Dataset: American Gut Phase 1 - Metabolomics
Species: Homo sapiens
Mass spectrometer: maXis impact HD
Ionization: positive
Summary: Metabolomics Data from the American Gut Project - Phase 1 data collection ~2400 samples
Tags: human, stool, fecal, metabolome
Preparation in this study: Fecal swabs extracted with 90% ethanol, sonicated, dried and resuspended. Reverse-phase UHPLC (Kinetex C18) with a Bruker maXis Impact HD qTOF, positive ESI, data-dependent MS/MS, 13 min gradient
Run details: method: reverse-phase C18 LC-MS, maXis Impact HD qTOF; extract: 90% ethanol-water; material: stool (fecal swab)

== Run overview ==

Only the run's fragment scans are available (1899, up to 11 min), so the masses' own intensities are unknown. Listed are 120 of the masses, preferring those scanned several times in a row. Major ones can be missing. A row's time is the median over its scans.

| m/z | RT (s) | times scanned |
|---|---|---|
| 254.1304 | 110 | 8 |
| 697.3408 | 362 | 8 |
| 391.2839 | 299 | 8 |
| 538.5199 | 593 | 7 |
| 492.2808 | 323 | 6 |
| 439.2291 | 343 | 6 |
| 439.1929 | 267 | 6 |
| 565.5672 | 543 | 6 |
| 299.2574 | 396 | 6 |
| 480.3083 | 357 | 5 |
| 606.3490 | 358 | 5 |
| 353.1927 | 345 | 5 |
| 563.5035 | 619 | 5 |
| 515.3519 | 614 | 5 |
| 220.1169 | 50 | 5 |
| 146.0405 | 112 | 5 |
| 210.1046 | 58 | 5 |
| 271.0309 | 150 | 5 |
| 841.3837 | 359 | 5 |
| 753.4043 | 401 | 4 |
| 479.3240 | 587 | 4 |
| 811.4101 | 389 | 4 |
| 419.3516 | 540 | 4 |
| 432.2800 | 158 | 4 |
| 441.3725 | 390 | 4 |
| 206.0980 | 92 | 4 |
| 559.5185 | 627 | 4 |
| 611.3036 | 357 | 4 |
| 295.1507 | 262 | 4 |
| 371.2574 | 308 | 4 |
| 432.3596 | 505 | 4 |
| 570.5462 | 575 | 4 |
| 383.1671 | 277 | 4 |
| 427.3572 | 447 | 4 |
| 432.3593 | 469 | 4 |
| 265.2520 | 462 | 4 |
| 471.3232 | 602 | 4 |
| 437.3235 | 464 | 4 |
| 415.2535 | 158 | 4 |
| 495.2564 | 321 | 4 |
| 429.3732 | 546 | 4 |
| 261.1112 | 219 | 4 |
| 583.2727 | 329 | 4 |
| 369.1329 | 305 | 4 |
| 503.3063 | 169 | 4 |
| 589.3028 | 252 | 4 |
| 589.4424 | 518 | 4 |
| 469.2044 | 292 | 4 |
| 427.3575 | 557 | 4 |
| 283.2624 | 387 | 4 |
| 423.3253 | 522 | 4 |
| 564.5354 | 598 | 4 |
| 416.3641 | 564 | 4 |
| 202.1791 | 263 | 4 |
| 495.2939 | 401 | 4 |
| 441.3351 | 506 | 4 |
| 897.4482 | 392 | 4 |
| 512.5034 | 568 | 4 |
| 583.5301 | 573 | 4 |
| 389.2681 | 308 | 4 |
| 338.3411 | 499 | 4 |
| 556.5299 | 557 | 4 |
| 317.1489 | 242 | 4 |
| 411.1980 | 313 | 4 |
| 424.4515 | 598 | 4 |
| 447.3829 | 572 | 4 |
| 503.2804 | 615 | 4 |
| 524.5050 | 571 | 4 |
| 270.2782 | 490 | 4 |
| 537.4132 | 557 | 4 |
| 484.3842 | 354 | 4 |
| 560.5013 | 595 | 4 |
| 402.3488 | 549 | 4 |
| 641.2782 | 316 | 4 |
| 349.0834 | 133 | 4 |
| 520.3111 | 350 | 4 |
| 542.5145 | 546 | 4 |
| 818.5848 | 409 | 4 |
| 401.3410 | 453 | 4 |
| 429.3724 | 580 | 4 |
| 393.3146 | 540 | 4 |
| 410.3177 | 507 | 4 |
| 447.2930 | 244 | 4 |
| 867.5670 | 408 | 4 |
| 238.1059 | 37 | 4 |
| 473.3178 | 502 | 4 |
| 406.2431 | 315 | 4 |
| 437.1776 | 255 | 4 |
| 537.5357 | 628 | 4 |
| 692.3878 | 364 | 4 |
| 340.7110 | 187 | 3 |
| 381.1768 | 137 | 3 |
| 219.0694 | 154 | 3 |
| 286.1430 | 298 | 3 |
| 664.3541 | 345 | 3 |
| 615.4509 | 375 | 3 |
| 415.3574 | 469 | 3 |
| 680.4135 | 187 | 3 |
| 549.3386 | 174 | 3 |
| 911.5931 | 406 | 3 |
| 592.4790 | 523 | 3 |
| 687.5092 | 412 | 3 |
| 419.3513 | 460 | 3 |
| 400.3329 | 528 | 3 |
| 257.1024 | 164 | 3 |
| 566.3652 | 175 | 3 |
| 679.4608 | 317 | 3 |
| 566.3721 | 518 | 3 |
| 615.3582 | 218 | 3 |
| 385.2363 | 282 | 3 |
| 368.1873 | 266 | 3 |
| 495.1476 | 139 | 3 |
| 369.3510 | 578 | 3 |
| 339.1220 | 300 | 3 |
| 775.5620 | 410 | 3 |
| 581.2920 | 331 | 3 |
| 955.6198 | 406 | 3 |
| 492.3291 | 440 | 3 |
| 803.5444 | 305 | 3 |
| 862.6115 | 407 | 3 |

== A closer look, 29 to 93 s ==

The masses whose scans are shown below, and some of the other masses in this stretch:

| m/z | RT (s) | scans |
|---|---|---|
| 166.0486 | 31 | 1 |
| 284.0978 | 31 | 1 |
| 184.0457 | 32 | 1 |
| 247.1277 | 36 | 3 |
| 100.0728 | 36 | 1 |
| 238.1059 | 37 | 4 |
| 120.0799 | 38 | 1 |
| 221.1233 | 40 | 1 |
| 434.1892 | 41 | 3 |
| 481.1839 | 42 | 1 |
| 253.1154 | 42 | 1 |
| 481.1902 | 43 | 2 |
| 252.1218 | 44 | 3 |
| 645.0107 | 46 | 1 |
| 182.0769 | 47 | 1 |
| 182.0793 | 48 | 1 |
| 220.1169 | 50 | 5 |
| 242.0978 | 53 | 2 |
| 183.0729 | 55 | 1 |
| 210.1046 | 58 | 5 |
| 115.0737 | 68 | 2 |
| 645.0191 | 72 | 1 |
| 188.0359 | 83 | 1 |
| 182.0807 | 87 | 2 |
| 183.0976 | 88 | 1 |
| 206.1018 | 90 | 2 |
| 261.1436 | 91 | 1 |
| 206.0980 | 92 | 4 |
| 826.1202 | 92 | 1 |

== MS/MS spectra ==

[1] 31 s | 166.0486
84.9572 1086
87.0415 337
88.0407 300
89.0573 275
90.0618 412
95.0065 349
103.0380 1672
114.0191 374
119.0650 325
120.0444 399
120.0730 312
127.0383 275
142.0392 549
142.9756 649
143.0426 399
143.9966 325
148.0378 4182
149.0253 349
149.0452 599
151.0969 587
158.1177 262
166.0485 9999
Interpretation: C8H8NO3+; most likely C8H7NO3 as [M+H]+. No structure assigned. Estimated probability 0.78.
Fragment ions:
  166.0485 precursor
  148.0378 C8H6NO2+ (H2O lost)
  127.0383 C6H7O3+ (C2HN lost)
  120.0444 C7H6NO+ (CH2O2 lost)
  114.0191 C4H4NO3+ (C4H4 lost)

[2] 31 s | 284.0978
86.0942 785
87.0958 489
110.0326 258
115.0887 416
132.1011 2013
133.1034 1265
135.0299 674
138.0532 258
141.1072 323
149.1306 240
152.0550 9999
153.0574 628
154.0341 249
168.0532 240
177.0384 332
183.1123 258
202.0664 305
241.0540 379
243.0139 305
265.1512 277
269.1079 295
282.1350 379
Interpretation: C10H14N5O5+; most likely C10H13N5O5 as [M+H]+. No structure assigned. Estimated probability 0.85.
Fragment ions:
  152.0550 C5H6N5O+
  135.0299 C5H3N4O+

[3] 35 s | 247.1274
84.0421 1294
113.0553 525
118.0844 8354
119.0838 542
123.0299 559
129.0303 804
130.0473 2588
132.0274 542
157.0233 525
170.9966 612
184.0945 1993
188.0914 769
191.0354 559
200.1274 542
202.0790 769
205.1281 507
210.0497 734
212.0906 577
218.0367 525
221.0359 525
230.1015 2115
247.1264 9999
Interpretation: Ion formula probably C10H19N2O5+. Estimated probability 0.58. Class: Carboxylic acids and derivatives.
Ranked candidates for C10H18N2O5 [M+H]+:
  gamma-glutamylvaline, CC(C)C(NC(=O)CCC(N)C(=O)O)C(=O)O 21%
  2-amino-5-[[(1S)-1-carboxybutyl]amino]-5-oxopentanoic acid, CCCC(NC(=O)CCC(N)C(=O)O)C(=O)O 19%
  other 60%
Fragment ions:
  247.1264 precursor
  230.1015 C10H16NO5+ (NH3 lost)
  212.0906 C10H14NO4+ (H2O + NH3 lost)
  188.0914 C8H14NO4+ (C2H5NO lost)
  184.0945 C9H14NO3+ (CH5NO2 lost)
  132.0274 C4H6NO4+
  119.0838 C9H11+
  118.0844 C5H12NO2+

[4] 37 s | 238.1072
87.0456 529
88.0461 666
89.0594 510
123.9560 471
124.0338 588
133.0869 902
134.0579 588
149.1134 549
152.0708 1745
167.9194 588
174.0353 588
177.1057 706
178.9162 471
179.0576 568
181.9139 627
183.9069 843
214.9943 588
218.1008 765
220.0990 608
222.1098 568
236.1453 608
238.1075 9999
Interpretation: C12H16NO4+; most likely C12H15NO4 as [M+H]+. No structure assigned.

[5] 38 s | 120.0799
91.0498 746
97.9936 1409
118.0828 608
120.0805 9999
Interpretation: Ion formula C8H10N+; adduct and structure open. A better scan would help confirm this.

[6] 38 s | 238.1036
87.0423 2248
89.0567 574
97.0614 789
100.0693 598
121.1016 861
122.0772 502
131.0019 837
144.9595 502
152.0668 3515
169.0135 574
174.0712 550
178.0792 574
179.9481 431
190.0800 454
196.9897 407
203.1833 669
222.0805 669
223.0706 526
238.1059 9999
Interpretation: Small ions: 87.0423 C4H7O2+. No formula scored well. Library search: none.

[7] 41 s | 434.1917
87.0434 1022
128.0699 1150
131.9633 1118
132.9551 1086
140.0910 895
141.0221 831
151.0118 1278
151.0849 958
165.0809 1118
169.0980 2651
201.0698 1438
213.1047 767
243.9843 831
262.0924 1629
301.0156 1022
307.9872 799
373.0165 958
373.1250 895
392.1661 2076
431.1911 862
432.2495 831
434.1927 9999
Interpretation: Small ions: 140.0910 C5H10N5+, 87.0434 C4H7O2+. No formula scored well. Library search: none.

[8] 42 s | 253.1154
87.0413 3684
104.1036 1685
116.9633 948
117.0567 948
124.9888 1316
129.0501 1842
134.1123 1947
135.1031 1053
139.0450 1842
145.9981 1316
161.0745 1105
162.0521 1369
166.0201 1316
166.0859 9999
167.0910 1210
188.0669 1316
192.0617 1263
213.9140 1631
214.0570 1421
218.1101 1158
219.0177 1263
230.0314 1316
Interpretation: Ion formula probably C12H17N2O4+. The call may need more than this one scan.

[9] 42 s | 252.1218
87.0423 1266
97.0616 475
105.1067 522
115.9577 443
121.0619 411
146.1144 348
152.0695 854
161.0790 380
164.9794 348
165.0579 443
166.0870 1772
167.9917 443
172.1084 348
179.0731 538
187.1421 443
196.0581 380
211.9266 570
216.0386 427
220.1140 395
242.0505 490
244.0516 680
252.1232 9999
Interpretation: Ion formula probably C13H18NO4+. A better scan would help confirm this.

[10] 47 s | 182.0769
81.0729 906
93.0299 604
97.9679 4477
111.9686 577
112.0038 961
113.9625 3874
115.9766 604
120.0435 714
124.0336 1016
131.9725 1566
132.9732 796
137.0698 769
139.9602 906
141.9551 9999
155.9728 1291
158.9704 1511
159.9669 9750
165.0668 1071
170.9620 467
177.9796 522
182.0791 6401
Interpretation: Reads as inorganic or metal-containing ion. Estimated probability 0.80.

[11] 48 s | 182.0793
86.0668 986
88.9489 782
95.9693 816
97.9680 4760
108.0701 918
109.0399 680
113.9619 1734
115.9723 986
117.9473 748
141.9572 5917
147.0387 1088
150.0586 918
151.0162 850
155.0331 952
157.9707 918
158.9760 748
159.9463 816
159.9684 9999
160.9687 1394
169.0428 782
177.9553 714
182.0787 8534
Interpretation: Reads as inorganic or metal-containing ion. Estimated probability 0.80.

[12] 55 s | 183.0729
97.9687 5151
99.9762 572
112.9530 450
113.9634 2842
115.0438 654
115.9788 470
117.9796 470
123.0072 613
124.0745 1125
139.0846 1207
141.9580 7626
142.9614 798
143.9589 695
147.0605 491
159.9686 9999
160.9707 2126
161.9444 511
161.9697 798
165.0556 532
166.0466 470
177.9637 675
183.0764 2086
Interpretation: Reads as inorganic or metal-containing ion. Estimated probability 0.80.

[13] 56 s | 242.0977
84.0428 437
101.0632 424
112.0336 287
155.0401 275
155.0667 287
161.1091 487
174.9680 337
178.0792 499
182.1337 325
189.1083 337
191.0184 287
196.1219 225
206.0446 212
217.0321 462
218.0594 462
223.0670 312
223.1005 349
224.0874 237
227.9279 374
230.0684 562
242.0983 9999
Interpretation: Ion formula C9H17NNaO5+; adduct and structure open. This ion alone may not settle the call.

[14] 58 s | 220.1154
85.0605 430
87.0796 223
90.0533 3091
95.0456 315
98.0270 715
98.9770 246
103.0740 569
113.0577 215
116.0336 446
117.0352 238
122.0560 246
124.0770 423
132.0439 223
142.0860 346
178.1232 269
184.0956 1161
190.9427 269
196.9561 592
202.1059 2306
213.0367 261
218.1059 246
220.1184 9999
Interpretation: [M+H]+ of C9H17NO5, probably pantothenic acid, CC(C)(CO)C(O)C(=O)NCCC(=O)O. Estimated probability 0.88.
Ranked candidates for C9H17NO5 [M+H]+:
  pantothenic acid, CC(C)(CO)C(O)C(=O)NCCC(=O)O 88%
  other 12%
Fragment ions:
  220.1184 precursor
  202.1059 C9H16NO4+ (H2O lost)
  184.0956 C9H14NO3+ (2 H2O lost)
  142.0860 C7H12NO2+ (C2H6O3 lost)
  132.0439 C8H6NO+
  116.0336 C4H6NO3+ (*C(=O)NCCC(=O)O)
  113.0577 C6H9O2+
  103.0740 C5H11O2+ (*C(O)C(C)(C)CO)
  90.0533 C3H8NO2+
  87.0796 C5H11O+

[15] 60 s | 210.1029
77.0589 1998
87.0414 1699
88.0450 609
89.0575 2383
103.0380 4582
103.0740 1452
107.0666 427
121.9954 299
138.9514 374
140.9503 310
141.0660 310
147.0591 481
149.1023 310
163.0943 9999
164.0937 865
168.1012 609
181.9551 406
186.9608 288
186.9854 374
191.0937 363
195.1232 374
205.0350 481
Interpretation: No formula scored well. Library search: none.

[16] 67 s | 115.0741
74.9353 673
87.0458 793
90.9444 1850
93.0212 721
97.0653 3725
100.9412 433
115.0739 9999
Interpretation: C6H11O2+; most likely C6H10O2 as [M+H]+. No structure assigned.

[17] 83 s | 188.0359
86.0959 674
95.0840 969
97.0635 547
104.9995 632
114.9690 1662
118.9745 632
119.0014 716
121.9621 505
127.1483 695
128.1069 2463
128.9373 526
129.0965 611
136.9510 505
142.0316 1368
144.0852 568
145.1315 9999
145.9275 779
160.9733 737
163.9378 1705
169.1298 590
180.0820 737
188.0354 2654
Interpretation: Ion formula probably C7H10NO3S+. A better scan would help confirm this. Much of the strong signal is not assigned to this ion.

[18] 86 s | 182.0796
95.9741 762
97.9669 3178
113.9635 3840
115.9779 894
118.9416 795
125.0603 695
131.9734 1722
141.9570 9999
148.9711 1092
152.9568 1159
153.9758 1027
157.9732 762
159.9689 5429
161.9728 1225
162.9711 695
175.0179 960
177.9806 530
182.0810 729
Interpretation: Reads as inorganic or metal-containing ion. Estimated probability 0.80.

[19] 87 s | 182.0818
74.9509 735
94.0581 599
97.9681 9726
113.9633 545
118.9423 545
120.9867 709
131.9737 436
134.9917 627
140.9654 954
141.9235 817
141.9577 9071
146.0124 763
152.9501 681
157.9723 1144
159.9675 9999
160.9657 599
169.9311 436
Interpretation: Ion formula probably C9H12NO3+. Much of the strong signal is not assigned to this ion.

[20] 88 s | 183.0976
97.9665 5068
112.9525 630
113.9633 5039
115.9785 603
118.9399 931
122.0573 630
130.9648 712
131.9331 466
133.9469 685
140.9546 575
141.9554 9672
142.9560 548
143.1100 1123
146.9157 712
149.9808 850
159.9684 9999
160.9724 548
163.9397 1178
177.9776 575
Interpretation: Reads as inorganic or metal-containing ion. Estimated probability 0.80.

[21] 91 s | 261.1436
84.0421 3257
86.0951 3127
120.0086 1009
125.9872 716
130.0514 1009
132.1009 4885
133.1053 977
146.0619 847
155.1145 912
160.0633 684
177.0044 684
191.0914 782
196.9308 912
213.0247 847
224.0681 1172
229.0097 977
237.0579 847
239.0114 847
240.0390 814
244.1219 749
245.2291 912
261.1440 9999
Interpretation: [M+H]+ of C11H20N2O5; a weak lead is gamma-Glutamylleucine, CC(C)CC(NC(=O)CCC(N)C(=O)O)C(=O)O or something close to it.

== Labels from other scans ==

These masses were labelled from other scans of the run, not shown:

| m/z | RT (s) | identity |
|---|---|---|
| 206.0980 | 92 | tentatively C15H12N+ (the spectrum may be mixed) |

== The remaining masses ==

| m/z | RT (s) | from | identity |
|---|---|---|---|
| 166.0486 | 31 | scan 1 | probably C8H7NO3 [M+H]+ |
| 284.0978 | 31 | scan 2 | probably C10H13N5O5 [M+H]+ |
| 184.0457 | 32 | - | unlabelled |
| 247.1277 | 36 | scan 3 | tentatively C10H19N2O5+ |
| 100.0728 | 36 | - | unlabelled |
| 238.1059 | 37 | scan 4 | probably C12H15NO4 [M+H]+ |
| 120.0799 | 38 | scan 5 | probably C8H10N+ |
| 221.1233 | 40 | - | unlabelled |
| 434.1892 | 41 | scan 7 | unlabelled |
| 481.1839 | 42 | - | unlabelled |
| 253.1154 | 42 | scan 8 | tentatively C12H17N2O4+ |
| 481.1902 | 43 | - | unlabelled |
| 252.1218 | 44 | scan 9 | tentatively C13H18NO4+ |
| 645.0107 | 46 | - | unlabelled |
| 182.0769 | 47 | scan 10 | probably an inorganic or metal-containing ion |
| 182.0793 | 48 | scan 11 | probably an inorganic or metal-containing ion |
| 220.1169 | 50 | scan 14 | likely pantothenic acid, C9H17NO5 [M+H]+ |
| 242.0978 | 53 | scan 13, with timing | probably [M+Na]+ of the molecule that gives 220.1169 (likely pantothenic acid) |
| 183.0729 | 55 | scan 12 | probably an inorganic or metal-containing ion |
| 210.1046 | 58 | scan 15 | unlabelled |
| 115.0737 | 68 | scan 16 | probably C6H10O2 [M+H]+ |
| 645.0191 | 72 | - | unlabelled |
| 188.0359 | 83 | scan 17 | tentatively C7H10NO3S+ (the spectrum may be mixed) |
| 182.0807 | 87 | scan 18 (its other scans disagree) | probably an inorganic or metal-containing ion |
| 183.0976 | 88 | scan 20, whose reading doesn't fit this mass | unlabelled |
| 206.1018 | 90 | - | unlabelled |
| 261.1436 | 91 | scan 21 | tentatively gamma-Glutamylleucine or an isomer, C11H20N2O5 [M+H]+ |
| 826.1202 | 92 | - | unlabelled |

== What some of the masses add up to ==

- At 50 s, 2 masses probably come from one molecule, likely pantothenic acid (C9H17NO5): 220.1169 [M+H]+ and 242.0978 [M+Na]+.